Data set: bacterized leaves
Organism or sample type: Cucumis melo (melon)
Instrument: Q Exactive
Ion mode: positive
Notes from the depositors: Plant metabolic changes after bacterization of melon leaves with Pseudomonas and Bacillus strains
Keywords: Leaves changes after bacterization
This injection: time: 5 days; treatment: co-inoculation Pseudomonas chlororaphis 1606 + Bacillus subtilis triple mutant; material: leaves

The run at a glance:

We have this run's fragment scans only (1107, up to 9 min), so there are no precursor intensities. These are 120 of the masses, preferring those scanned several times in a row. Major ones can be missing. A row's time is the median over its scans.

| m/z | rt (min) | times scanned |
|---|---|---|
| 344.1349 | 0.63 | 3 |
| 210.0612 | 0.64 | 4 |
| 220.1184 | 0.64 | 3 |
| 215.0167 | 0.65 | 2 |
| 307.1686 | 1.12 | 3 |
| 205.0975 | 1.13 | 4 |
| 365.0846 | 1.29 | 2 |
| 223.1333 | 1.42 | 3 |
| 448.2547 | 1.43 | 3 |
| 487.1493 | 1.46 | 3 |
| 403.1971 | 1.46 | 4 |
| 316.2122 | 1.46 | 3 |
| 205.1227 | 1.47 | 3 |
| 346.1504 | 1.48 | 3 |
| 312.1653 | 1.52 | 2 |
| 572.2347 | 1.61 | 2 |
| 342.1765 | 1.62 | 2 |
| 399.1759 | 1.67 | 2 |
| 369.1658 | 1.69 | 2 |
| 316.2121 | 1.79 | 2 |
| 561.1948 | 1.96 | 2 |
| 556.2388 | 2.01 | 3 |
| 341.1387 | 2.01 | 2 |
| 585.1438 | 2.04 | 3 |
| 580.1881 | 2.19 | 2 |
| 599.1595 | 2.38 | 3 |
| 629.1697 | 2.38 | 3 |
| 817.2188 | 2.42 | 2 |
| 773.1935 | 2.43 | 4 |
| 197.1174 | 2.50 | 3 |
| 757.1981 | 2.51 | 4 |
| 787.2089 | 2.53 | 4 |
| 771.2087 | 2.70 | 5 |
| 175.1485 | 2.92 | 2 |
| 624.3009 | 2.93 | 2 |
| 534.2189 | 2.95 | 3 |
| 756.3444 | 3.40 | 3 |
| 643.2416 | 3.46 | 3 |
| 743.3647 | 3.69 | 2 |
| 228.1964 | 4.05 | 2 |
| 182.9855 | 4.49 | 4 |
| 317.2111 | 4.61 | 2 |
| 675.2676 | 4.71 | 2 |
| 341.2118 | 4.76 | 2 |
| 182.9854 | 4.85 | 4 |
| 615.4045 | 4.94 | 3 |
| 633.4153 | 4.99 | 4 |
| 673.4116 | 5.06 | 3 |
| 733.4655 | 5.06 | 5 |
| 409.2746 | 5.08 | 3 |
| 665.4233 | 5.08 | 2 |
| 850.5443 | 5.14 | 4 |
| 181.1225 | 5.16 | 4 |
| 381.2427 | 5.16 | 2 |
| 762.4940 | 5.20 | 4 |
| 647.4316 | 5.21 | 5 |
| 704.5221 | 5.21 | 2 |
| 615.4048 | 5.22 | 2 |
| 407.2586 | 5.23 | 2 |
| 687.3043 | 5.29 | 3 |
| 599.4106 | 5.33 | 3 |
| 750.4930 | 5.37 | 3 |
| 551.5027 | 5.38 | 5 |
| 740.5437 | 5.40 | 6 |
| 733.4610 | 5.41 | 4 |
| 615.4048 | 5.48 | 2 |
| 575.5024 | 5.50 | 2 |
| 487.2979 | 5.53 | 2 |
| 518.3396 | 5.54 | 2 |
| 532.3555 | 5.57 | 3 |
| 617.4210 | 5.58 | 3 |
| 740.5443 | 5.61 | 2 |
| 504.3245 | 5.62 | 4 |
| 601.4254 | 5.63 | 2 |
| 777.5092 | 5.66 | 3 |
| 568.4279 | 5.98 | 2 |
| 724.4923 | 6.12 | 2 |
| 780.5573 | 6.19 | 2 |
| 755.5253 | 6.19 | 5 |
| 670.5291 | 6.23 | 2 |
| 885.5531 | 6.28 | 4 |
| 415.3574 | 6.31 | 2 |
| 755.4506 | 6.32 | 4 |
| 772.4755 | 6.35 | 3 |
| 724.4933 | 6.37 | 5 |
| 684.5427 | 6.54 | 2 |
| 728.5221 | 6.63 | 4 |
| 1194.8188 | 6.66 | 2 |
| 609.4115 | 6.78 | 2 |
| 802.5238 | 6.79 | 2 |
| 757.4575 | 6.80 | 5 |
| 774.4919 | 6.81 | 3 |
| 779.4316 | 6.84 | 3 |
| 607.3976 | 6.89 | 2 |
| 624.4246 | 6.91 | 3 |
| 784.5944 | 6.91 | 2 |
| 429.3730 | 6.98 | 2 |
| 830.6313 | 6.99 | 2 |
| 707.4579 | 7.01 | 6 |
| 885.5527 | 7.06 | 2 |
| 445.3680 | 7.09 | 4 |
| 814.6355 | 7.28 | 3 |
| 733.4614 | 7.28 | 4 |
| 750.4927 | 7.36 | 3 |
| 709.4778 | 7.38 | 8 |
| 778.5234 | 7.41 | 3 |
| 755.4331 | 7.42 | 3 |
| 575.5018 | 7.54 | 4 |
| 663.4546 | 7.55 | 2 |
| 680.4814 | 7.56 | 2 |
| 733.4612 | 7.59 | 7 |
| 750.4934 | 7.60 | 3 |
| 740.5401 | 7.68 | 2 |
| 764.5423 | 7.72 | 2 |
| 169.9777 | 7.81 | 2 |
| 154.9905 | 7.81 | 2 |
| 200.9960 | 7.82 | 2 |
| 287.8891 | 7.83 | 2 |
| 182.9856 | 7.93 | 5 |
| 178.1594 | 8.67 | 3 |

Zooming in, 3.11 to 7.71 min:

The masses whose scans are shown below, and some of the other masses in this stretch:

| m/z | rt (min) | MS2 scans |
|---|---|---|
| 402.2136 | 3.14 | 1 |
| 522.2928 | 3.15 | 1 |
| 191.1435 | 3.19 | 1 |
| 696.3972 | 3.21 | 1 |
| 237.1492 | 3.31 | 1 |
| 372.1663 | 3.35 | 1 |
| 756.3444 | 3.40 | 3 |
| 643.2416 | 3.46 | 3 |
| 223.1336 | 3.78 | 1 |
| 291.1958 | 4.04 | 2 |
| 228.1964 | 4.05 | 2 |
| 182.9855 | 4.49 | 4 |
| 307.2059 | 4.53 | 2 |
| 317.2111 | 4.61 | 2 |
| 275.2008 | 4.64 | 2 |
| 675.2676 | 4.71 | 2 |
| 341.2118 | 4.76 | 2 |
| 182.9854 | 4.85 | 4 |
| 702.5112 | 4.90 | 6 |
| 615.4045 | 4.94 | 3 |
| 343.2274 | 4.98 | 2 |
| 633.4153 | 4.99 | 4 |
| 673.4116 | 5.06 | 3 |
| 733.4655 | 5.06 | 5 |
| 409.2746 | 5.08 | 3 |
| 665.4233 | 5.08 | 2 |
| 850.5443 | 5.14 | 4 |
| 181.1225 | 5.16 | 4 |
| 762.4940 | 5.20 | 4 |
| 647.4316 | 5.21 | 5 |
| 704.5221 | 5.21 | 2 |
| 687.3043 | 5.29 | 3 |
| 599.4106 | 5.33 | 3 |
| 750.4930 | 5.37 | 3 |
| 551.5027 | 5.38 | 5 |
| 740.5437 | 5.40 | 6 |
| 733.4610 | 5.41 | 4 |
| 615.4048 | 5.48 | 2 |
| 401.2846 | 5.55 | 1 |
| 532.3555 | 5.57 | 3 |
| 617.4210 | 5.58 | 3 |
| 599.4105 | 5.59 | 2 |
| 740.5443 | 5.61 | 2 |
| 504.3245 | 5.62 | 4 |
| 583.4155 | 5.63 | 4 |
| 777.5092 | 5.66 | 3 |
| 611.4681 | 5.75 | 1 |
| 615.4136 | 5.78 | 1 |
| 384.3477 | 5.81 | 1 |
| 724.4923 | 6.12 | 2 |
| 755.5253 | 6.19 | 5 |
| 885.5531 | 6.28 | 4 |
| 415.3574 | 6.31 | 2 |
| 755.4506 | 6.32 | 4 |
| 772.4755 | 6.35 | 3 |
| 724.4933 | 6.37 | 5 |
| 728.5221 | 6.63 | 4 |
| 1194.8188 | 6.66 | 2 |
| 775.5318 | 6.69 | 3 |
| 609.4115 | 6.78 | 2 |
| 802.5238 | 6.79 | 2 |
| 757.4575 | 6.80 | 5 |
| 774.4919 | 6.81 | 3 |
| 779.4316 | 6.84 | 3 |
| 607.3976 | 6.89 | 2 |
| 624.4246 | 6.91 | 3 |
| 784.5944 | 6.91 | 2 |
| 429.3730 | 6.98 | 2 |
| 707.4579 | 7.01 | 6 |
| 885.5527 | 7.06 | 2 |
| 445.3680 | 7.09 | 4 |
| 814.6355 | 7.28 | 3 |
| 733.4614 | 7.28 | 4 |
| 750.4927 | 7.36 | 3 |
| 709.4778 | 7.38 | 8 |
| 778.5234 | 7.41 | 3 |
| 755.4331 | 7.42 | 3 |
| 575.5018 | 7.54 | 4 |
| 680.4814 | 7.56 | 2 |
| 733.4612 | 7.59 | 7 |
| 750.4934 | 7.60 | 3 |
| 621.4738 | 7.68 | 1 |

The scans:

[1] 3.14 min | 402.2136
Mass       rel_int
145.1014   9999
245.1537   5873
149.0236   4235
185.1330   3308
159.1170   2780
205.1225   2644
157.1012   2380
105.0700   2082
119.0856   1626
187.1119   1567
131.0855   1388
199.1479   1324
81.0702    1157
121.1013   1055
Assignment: Ion C19H32NO8+, likely [M+NH4]+ of C19H28O8; structure open. (p = 0.96).
Annotated peaks:
81.0702: C6H9+
105.0700: C8H9+
119.0856: C9H11+
121.1013: C9H13+
131.0855: C10H11+
145.1014: C11H13+
149.0236: C8H5O3+
157.1012: C12H13+
159.1170: C12H15+
185.1330: C14H17+
187.1119: C13H15O+
199.1479: C15H19+
205.1225: C13H17O2+
245.1537: C16H21O2+

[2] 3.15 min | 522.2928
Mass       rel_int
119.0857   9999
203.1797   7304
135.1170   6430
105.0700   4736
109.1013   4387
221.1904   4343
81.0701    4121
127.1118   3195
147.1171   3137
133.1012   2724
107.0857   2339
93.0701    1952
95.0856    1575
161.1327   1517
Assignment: Ion C24H44NO11+, likely [M+NH4]+ of C24H40O11; structure open. (p = 0.95).
Annotated peaks:
81.0701: C6H9+
93.0701: C7H9+
95.0856: C7H11+
105.0700: C8H9+
107.0857: C8H11+
109.1013: C8H13+
119.0857: C9H11+
127.1118: C8H15O+
133.1012: C10H13+
135.1170: C10H15+
147.1171: C11H15+
161.1327: C12H17+
203.1797: C15H23+
221.1904: C15H25O+

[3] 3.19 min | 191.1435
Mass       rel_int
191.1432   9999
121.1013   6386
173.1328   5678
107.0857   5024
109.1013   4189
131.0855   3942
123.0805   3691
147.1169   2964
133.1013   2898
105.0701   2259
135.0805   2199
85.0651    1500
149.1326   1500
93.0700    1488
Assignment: Ion formula C13H19O+; adduct and structure open. (p = 1.00).
Structure candidates for C13H18O [M+H]+, most likely first:
4-(2,6,6-trimethylcyclohex-2-en-1-ylidene)but-3-en-2-one, CC(=O)C=C=C1C(C)=CCCC1(C)C 25%
4-(6,6-dimethyl-2-bicyclo[3.1.1]hept-2-enyl)but-3-en-2-one, CC(=O)C=CC1=CCC2CC1C2(C)C 7%
6,10-dimethylundeca-3,5,7,9-tetraen-2-one, CC(=O)C=CC=C(C)C=CC=C(C)C 4%
CC(=O)C=CC1=C(C)CC2C1C2(C)C 4%
other 60%
Annotated peaks:
85.0651: C5H9O+
93.0700: C7H9+ loss of C6H10O
105.0701: C8H9+ loss of C5H10O
107.0857: C8H11+ loss of C5H8O
109.1013: C8H13+ loss of C5H6O
121.1013: C9H13+ loss of C4H6O
123.0805: C8H11O+ loss of C5H8
131.0855: C10H11+ loss of C3H8O
133.1013: C10H13+ loss of C3H6O
135.0805: C9H11O+ loss of C4H8
147.1169: C11H15+ loss of C2H4O
149.1326: C11H17+ loss of C2H2O
173.1328: C13H17+ loss of H2O
191.1432: C13H19O+ precursor

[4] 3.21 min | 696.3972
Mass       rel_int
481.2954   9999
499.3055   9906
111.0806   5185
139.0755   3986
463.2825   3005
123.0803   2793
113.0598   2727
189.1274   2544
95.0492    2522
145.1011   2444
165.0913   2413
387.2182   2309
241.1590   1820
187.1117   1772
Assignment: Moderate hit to arvenin III, CC(C)(O)C=CC(=O)C(C)(O)C1C(O)CC2(C)C3CC=C4C(CC(OC5OC(CO)C(O)C(O)C5O)C(=O)C4(C)C)C3(C)C(=O)CC12C; C36H54O12 as [M+NH4]+. The formula is firmer than the structure. Belongs to Lipids and lipid-like molecules > Steroids and steroid derivatives.
Annotated peaks:
95.0492: C6H7O+
111.0806: C7H11O+
113.0598: C6H9O2+
123.0803: C8H11O+
139.0755: C8H11O2+
145.1011: C11H13+
187.1117: C13H15O+
189.1274: C13H17O+
241.1590: C17H21O+
387.2182: C23H31O5+
499.3055: C30H43O6+

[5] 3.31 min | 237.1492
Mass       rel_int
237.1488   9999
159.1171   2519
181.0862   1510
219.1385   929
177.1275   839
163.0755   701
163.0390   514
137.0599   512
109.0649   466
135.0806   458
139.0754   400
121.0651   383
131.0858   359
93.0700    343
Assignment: Ion formula C14H21O3+; adduct and structure open. (p = 1.00).
Annotated peaks:
93.0700: C7H9+
109.0649: C7H9O+
121.0651: C8H9O+
131.0858: C10H11+
135.0806: C9H11O+
137.0599: C8H9O2+
139.0754: C8H11O2+ loss of C6H10O
159.1171: C12H15+ loss of C2H6O3
163.0755: C10H11O2+ loss of C4H10O
177.1275: C12H17O+ loss of C2H4O2
181.0862: C10H13O3+ loss of C4H8
219.1385: C14H19O2+ loss of H2O
237.1488: C14H21O3+ precursor

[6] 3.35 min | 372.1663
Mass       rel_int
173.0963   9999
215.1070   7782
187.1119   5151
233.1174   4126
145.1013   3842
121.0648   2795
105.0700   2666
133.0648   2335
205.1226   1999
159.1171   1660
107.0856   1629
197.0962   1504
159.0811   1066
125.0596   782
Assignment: Ion C17H26NO8+, likely [M+NH4]+ of C17H22O8; structure open. (p = 0.97).
Annotated peaks:
105.0700: C8H9+
107.0856: C8H11+
121.0648: C8H9O+
125.0596: C7H9O2+
133.0648: C9H9O+
145.1013: C11H13+
159.0811: C11H11O+
159.1171: C12H15+
173.0963: C12H13O+
187.1119: C13H15O+
197.0962: C14H13O+
205.1226: C13H17O2+
215.1070: C14H15O2+
233.1174: C14H17O3+

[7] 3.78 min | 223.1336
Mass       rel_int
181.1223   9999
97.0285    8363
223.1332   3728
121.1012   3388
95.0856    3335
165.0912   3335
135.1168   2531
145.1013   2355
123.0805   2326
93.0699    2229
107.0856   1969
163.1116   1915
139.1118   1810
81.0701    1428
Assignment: Ion formula C13H19O3+; adduct and structure open. (p = 0.99).
Annotated peaks:
81.0701: C6H9+
93.0699: C7H9+
95.0856: C7H11+
97.0285: C5H5O2+
107.0856: C8H11+
121.1012: C9H13+
123.0805: C8H11O+
135.1168: C10H15+ loss of C3H4O3
139.1118: C9H15O+ loss of C4H4O2
145.1013: C11H13+ loss of C2H6O3
163.1116: C11H15O+ loss of C2H4O2
165.0912: C10H13O2+ loss of C3H6O
181.1223: C11H17O2+ loss of C2H2O
223.1332: C13H19O3+ precursor

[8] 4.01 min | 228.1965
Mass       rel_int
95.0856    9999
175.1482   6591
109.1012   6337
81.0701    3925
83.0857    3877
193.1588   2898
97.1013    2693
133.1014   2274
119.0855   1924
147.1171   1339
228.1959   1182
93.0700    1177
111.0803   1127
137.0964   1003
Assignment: Ion formula C13H26NO2+; adduct and structure open. (p = 1.00). Class: Fatty Acyls.
Annotated peaks:
81.0701: C6H9+
83.0857: C6H11+
93.0700: C7H9+
95.0856: C7H11+
97.1013: C7H13+
109.1012: C8H13+
111.0803: C7H11O+
119.0855: C9H11+
133.1014: C10H13+
147.1171: C11H15+
175.1482: C13H19+ loss of 2 H2O + NH3
193.1588: C13H21O+ loss of H2O + NH3
228.1959: C13H26NO2+ precursor

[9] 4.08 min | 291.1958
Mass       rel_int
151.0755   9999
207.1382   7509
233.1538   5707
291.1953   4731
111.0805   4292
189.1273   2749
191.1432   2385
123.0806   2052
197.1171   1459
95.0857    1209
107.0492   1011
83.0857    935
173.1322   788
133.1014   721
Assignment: Ion formula C18H27O3+; adduct and structure open. (p = 0.99).
Annotated peaks:
83.0857: C6H11+
95.0857: C7H11+
107.0492: C7H7O+
111.0805: C7H11O+
123.0806: C8H11O+
133.1014: C10H13+
151.0755: C9H11O2+
173.1322: C13H17+
189.1273: C13H17O+
191.1432: C13H19O+
197.1171: C11H17O3+ loss of C7H10
207.1382: C13H19O2+ loss of C5H8O
233.1538: C15H21O2+ loss of C3H6O
291.1953: C18H27O3+ precursor

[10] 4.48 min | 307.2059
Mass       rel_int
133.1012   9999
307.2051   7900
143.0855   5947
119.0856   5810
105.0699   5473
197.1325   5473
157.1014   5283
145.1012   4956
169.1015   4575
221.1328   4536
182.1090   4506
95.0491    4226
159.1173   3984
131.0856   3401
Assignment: Tentative composition C22H27O+. (p = 0.81).
Annotated peaks:
95.0491: C6H7O+
105.0699: C8H9+
119.0856: C9H11+
131.0856: C10H11+
133.1012: C10H13+
143.0855: C11H11+
145.1012: C11H13+
157.1014: C12H13+
159.1173: C12H15+
169.1015: C13H13+
182.1090: C14H14+•
197.1325: C15H17+
221.1328: C17H17+ loss of C5H10O
307.2051: C22H27O+ precursor

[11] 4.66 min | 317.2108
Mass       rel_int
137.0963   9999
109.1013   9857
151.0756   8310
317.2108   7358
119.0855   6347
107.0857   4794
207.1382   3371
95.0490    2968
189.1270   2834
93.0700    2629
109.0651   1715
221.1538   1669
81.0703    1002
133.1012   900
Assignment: Ion C20H29O3+, likely [M+H]+ of C20H28O3; structure open. (p = 0.79).
Structure candidates for C20H28O3 [M+H]+, most likely first:
hydroxyretinoate, CC(C=CC1=C(C)C(O)CCC1(C)C)=CC=CC(C)=CC(=O)O 18%
CC(C=CC1=C(C)C(=O)C(O)CC1(C)C)=CC=CC(C)=CCO 7%
CC(C=CC=C(C)C=CC(=O)C1(C)CC(O)CC1(C)C)=CC=O 5%
CC(C=CC=C(C)C=CC12OC1(C)CC(O)CC2(C)C)=CC=O (in silico) 3%
other 67%
Annotated peaks:
81.0703: C6H9+
93.0700: C7H9+
95.0490: C6H7O+
107.0857: C8H11+
109.0651: C7H9O+
109.1013: C8H13+
119.0855: C9H11+
133.1012: C10H13+
137.0963: C9H13O+
151.0756: C9H11O2+
189.1270: C13H17O+
207.1382: C13H19O2+
221.1538: C14H21O2+ loss of C6H8O
317.2108: C20H29O3+ precursor

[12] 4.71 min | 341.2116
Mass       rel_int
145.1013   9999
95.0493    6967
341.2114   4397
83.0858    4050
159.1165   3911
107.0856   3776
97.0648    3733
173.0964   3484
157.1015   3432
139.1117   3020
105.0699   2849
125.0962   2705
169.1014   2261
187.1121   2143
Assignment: Ion formula C22H29O3+; adduct and structure open. (p = 0.99).
Annotated peaks:
83.0858: C6H11+
95.0493: C6H7O+
97.0648: C6H9O+
105.0699: C8H9+
107.0856: C8H11+
125.0962: C8H13O+
139.1117: C9H15O+
145.1013: C11H13+
157.1015: C12H13+
159.1165: C12H15+
169.1014: C13H13+
173.0964: C12H13O+
187.1121: C13H15O+
341.2114: C22H29O3+ precursor

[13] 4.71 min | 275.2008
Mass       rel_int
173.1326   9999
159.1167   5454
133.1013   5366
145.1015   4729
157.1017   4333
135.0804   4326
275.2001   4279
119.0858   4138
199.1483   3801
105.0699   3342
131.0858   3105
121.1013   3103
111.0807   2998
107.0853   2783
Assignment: Ion formula C18H27O2+; adduct and structure open. (p = 1.00). Class: Prenol lipids.
Annotated peaks:
105.0699: C8H9+
107.0853: C8H11+
111.0807: C7H11O+
119.0858: C9H11+
121.1013: C9H13+
131.0858: C10H11+
133.1013: C10H13+
135.0804: C9H11O+
145.1015: C11H13+
157.1017: C12H13+
159.1167: C12H15+
173.1326: C13H17+
199.1483: C15H19+ loss of C3H8O2
275.2001: C18H27O2+ precursor

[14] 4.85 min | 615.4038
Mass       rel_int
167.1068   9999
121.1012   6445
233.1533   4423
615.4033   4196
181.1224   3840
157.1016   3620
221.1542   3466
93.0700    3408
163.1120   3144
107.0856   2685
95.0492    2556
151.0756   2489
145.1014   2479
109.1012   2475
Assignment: Tentative composition C40H55O5+. (p = 0.68).
Annotated peaks:
93.0700: C7H9+
95.0492: C6H7O+
107.0856: C8H11+
109.1012: C8H13+
121.1012: C9H13+
145.1014: C11H13+
151.0756: C9H11O2+
157.1016: C12H13+
163.1120: C11H15O+
167.1068: C10H15O2+
181.1224: C11H17O2+
221.1542: C14H21O2+
233.1533: C15H21O2+
615.4033: C40H55O5+ precursor

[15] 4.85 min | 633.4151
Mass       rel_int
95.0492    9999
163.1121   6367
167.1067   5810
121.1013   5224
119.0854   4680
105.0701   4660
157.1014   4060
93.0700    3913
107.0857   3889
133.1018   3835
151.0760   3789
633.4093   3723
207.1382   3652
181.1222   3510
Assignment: Tentative composition C40H57O6+. (p = 0.64).
Annotated peaks:
93.0700: C7H9+
95.0492: C6H7O+
105.0701: C8H9+
107.0857: C8H11+
119.0854: C9H11+
121.1013: C9H13+
133.1018: C10H13+
151.0760: C9H11O2+
157.1014: C12H13+
163.1121: C11H15O+
167.1067: C10H15O2+
181.1222: C11H17O2+
207.1382: C13H19O2+
633.4093: C40H57O6+ precursor

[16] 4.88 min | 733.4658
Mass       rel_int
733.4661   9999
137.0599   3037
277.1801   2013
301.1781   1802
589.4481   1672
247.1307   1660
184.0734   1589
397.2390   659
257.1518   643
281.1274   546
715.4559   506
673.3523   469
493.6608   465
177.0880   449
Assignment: Neutral losses: H2O to 715.4559. Low-mass fragments fit 137.0599 C8H9O2+.

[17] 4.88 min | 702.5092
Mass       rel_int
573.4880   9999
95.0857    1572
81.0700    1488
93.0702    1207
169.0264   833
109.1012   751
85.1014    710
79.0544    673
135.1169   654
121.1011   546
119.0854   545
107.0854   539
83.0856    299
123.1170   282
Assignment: Ion formula C38H73NO8P+; adduct and structure open. (p = 0.99). Class: Glycerophospholipids.
Annotated peaks:
79.0544: C6H7+
81.0700: C6H9+
85.1014: C6H13+
93.0702: C7H9+
95.0857: C7H11+
107.0854: C8H11+
109.1012: C8H13+
119.0854: C9H11+
121.1011: C9H13+
135.1169: C10H15+
169.0264: C4H10O5P+
573.4880: C37H65O4+

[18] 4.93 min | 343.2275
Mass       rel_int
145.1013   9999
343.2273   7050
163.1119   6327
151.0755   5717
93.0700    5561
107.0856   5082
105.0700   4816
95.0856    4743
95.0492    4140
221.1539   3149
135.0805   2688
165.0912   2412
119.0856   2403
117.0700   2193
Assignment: Ion formula C22H31O3+; adduct and structure open. (p = 1.00).
Annotated peaks:
93.0700: C7H9+
95.0492: C6H7O+
95.0856: C7H11+
105.0700: C8H9+
107.0856: C8H11+
117.0700: C9H9+
119.0856: C9H11+
135.0805: C9H11O+
145.1013: C11H13+
151.0755: C9H11O2+
163.1119: C11H15O+
165.0912: C10H13O2+
221.1539: C14H21O2+
343.2273: C22H31O3+ precursor

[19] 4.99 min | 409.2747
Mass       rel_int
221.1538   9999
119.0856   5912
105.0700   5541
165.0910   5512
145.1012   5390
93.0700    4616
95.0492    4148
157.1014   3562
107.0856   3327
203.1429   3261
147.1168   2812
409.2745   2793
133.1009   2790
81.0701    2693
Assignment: Ion formula C27H37O3+; adduct and structure open. (p = 0.99). Class: Prenol lipids.
Annotated peaks:
81.0701: C6H9+
93.0700: C7H9+
95.0492: C6H7O+
105.0700: C8H9+
107.0856: C8H11+
119.0856: C9H11+
133.1009: C10H13+
145.1012: C11H13+
147.1168: C11H15+
157.1014: C12H13+
165.0910: C10H13O2+
203.1429: C14H19O+
221.1538: C14H21O2+
409.2745: C27H37O3+ precursor

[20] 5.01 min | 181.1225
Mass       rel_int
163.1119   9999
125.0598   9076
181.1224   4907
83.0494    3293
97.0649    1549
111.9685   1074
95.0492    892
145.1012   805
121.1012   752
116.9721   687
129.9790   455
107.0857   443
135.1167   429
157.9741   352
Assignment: Ion formula C11H17O2+; adduct and structure open. (p = 1.00).
Annotated peaks:
83.0494: C5H7O+ loss of C6H10O
95.0492: C6H7O+ loss of C5H10O
97.0649: C6H9O+ loss of C5H8O
107.0857: C8H11+ loss of C3H6O2
121.1012: C9H13+ loss of C2H4O2
125.0598: C7H9O2+ loss of C4H8
135.1167: C10H15+ loss of CH2O2
145.1012: C11H13+ loss of 2 H2O
163.1119: C11H15O+ loss of H2O
181.1224: C11H17O2+ precursor

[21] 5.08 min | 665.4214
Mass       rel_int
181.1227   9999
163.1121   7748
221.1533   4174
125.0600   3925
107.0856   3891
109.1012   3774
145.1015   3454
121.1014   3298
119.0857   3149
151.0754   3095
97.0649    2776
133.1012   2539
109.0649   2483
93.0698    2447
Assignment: Candidate ion formulas, none certain: C44H57O5+, score 0.51. The first would be C44H56O5 as [M+H]+. Assuming C44H57O5+: fragments: 221.1533 C14H21O2+, 181.1227 C11H17O2+, 163.1121 C11H15O+, 151.0754 C9H11O2+, 145.1015 C11H13+, 133.1012 C10H13+, 125.0600 C7H9O2+, 121.1014 C9H13+, 119.0857 C9H11+, 109.1012 C8H13+, 109.0649 C7H9O+, 107.0856 C8H11+, 97.0649 C6H9O+, 93.0698 C7H9+.

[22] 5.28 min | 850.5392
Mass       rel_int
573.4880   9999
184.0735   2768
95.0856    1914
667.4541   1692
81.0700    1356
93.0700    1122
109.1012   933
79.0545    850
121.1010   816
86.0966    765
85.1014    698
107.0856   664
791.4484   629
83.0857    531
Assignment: Low-mass fragments fit 121.1010 C9H13+, 109.1012 C8H13+, 107.0856 C8H11+, 95.0856 C7H11+, 93.0700 C7H9+, 86.0966 C5H12N+, 85.1014 C6H13+, 83.0857 C6H11+, 81.0700 C6H9+, 79.0545 C6H7+.

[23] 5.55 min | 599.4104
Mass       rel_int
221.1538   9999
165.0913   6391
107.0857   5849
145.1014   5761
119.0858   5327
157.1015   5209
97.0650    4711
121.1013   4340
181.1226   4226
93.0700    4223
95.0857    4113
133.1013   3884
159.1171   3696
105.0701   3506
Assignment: Tentative composition C40H55O4+. (p = 0.81).
Annotated peaks:
93.0700: C7H9+
95.0857: C7H11+
97.0650: C6H9O+
105.0701: C8H9+
107.0857: C8H11+
119.0858: C9H11+
121.1013: C9H13+
133.1013: C10H13+
145.1014: C11H13+
157.1015: C12H13+
159.1171: C12H15+
165.0913: C10H13O2+
181.1226: C11H17O2+
221.1538: C14H21O2+

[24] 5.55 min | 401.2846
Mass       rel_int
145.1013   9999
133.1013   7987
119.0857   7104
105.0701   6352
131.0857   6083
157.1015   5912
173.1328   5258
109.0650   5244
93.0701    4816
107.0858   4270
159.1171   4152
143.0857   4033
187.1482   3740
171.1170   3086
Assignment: The ion is best explained as C29H37O+.
Annotated peaks:
93.0701: C7H9+
105.0701: C8H9+
107.0858: C8H11+
109.0650: C7H9O+
119.0857: C9H11+
131.0857: C10H11+
133.1013: C10H13+
143.0857: C11H11+
145.1013: C11H13+
157.1015: C12H13+
159.1171: C12H15+
171.1170: C13H15+
173.1328: C13H17+
187.1482: C14H19+

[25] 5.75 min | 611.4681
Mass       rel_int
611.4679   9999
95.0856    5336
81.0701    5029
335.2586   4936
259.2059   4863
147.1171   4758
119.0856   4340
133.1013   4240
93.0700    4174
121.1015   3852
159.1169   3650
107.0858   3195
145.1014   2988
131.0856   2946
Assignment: Ion formula C39H63O5+; adduct and structure open. (p = 0.99).
Annotated peaks:
81.0701: C6H9+
93.0700: C7H9+
95.0856: C7H11+
107.0858: C8H11+
119.0856: C9H11+
121.1015: C9H13+
131.0856: C10H11+
133.1013: C10H13+
145.1014: C11H13+
147.1171: C11H15+
159.1169: C12H15+
259.2059: C18H27O+
335.2586: C21H35O3+
611.4679: C39H63O5+ precursor

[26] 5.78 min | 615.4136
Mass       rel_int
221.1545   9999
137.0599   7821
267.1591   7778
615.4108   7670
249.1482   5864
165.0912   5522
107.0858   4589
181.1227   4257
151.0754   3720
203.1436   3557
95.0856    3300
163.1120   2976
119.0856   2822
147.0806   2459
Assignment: Low-mass fragments fit 165.0912 C10H13O2+, 163.1120 C11H15O+, 137.0599 C8H9O2+, 119.0856 C9H11+, 107.0858 C8H11+, 95.0856 C7H11+.

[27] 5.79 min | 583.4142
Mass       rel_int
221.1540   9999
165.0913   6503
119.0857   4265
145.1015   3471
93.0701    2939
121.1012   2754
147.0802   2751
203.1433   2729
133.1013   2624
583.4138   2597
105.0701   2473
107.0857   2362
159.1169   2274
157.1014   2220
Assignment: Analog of Antheraxanthin (CC(C=CC=C(C)C=CC1=C(C)CC(O)CC1(C)C)=CC=CC=C(C)C=CC=C(C)C=CC12OC1(C)CC(O)CC2(C)C); mass difference -2.0157, -H2. 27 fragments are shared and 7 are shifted. Formula C40H54O3, [M+H]+. Treat the relationship as a lead only.
Annotated peaks:
93.0701: C7H9+
105.0701: C8H9+
107.0857: C8H11+
119.0857: C9H11+
121.1012: C9H13+
133.1013: C10H13+
145.1015: C11H13+
157.1014: C12H13+
159.1169: C12H15+
165.0913: C10H13O2+
203.1433: C14H19O+
221.1540: C14H21O2+
583.4138: C40H55O3+ precursor

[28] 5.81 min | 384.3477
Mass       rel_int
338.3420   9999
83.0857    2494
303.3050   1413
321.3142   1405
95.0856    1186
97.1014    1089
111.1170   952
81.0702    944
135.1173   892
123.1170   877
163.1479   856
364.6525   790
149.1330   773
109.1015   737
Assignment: Ion C23H46NO3+, likely [M+H]+ of C23H45NO3; structure open. (p = 0.95).
Annotated peaks:
81.0702: C6H9+
83.0857: C6H11+
95.0856: C7H11+
97.1014: C7H13+
109.1015: C8H13+
111.1170: C8H15+
123.1170: C9H15+
135.1173: C10H15+
149.1330: C11H17+
163.1479: C12H19+
303.3050: C22H39+
338.3420: C22H44NO+ loss of CH2O2

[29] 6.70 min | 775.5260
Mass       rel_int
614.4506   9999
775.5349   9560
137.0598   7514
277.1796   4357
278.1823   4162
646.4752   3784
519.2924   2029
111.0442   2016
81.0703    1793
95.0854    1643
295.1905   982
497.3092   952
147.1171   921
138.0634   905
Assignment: Low-mass fragments fit 147.1171 C11H15+, 137.0598 C8H9O2+, 111.0442 C6H7O2+, 95.0854 C7H11+, 81.0703 C6H9+.

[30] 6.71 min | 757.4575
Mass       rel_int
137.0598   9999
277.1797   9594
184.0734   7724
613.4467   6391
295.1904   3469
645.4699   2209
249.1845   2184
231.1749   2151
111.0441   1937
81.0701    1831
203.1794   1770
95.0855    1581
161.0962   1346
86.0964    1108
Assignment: Low-mass fragments fit 111.0441 C6H7O2+, 95.0855 C7H11+, 86.0964 C5H12N+, 81.0701 C6H9+.

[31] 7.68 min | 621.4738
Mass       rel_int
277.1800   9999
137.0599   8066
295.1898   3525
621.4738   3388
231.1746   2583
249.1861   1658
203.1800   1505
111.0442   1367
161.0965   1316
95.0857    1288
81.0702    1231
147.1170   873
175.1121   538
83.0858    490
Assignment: Tentative composition C37H65O7+. (p = 0.64).
Annotated peaks:
81.0702: C6H9+
83.0858: C6H11+
95.0857: C7H11+
111.0442: C6H7O2+
137.0599: C8H9O2+
147.1170: C11H15+
161.0965: C11H13O+
175.1121: C12H15O+
203.1800: C15H23+
231.1746: C16H23O+
249.1861: C16H25O2+
277.1800: C17H25O3+
295.1898: C17H27O4+
621.4738: C37H65O7+ precursor

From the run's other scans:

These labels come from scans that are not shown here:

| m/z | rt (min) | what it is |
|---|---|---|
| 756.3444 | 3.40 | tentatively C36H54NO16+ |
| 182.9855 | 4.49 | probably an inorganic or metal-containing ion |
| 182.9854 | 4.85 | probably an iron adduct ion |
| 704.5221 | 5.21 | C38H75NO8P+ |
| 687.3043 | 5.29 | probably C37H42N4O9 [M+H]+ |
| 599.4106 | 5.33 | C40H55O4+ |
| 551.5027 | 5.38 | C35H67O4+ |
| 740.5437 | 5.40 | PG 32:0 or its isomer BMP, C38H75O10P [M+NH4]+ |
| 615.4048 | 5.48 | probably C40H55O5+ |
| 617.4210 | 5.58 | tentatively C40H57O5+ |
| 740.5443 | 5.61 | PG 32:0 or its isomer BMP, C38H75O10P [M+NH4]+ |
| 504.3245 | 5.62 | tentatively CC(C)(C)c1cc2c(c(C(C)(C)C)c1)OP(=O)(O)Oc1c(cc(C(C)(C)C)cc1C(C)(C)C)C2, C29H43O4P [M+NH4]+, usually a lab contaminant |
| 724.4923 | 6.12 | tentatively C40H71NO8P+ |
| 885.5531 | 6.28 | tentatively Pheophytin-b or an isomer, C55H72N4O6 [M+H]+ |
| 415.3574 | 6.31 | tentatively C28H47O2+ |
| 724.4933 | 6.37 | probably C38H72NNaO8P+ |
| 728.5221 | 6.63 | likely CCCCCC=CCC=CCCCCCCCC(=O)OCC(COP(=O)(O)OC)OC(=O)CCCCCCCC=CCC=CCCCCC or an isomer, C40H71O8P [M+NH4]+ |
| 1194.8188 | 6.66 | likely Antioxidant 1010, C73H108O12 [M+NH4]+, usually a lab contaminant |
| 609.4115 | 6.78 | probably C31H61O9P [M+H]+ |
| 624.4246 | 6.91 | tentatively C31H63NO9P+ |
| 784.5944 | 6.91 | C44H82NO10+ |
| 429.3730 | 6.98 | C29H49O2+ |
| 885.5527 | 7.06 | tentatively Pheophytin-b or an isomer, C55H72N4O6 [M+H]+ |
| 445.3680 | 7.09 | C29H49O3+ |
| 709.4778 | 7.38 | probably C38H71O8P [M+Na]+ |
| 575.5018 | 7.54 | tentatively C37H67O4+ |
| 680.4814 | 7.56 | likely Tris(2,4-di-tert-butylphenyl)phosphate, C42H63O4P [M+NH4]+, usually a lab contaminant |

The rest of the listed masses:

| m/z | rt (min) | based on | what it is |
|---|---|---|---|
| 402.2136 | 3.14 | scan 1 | probably C19H28O8 [M+NH4]+ |
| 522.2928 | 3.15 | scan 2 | probably C24H40O11 [M+NH4]+ |
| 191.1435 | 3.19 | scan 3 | C13H19O+ |
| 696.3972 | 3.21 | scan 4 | tentatively arvenin III or an isomer, C36H54O12 [M+NH4]+ |
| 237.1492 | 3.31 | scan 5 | C14H21O3+ |
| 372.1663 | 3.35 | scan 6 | probably C17H22O8 [M+NH4]+ |
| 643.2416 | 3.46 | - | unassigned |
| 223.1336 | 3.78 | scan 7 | C13H19O3+ |
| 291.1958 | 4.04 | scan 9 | C18H27O3+ |
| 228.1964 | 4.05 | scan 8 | C13H26NO2+ |
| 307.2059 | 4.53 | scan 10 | tentatively C22H27O+ |
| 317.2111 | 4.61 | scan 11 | probably C20H28O3 [M+H]+ |
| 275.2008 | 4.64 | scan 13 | C18H27O2+ |
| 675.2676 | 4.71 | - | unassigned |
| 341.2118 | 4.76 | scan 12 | C22H29O3+ |
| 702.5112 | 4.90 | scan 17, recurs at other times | C38H73NO8P+ (perhaps background, or a peak's tail) |
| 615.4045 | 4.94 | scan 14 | tentatively C40H55O5+ |
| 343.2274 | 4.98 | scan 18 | C22H31O3+ |
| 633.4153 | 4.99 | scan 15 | tentatively C40H57O6+ |
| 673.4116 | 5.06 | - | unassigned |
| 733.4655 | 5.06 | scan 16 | unassigned |
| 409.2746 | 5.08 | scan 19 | C27H37O3+ |
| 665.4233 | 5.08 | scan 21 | unassigned |
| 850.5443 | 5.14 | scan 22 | unassigned |
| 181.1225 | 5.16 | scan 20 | C11H17O2+ |
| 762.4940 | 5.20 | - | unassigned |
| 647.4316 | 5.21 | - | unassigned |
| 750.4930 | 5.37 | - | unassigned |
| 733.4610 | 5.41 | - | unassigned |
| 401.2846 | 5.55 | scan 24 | C29H37O+ |
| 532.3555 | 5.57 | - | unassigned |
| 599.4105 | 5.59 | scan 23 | tentatively C40H55O4+ |
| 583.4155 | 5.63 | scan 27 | probably C40H54O3 [M+H]+ |
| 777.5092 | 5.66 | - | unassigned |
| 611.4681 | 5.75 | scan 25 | C39H63O5+ |
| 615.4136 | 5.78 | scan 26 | unassigned |
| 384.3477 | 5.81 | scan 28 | probably C23H45NO3 [M+H]+ |
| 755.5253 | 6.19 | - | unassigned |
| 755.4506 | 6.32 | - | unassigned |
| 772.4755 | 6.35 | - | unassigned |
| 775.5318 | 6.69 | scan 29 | unassigned |
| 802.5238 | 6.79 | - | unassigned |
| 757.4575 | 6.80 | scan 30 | unassigned |
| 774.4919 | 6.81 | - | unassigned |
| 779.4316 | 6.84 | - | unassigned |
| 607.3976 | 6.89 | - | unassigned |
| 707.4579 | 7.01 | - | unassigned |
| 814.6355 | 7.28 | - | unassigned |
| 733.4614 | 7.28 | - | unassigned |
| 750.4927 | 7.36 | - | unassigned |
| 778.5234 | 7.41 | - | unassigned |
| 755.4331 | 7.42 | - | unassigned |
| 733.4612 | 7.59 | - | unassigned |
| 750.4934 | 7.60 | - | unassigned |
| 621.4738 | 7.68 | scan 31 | tentatively C37H65O7+ |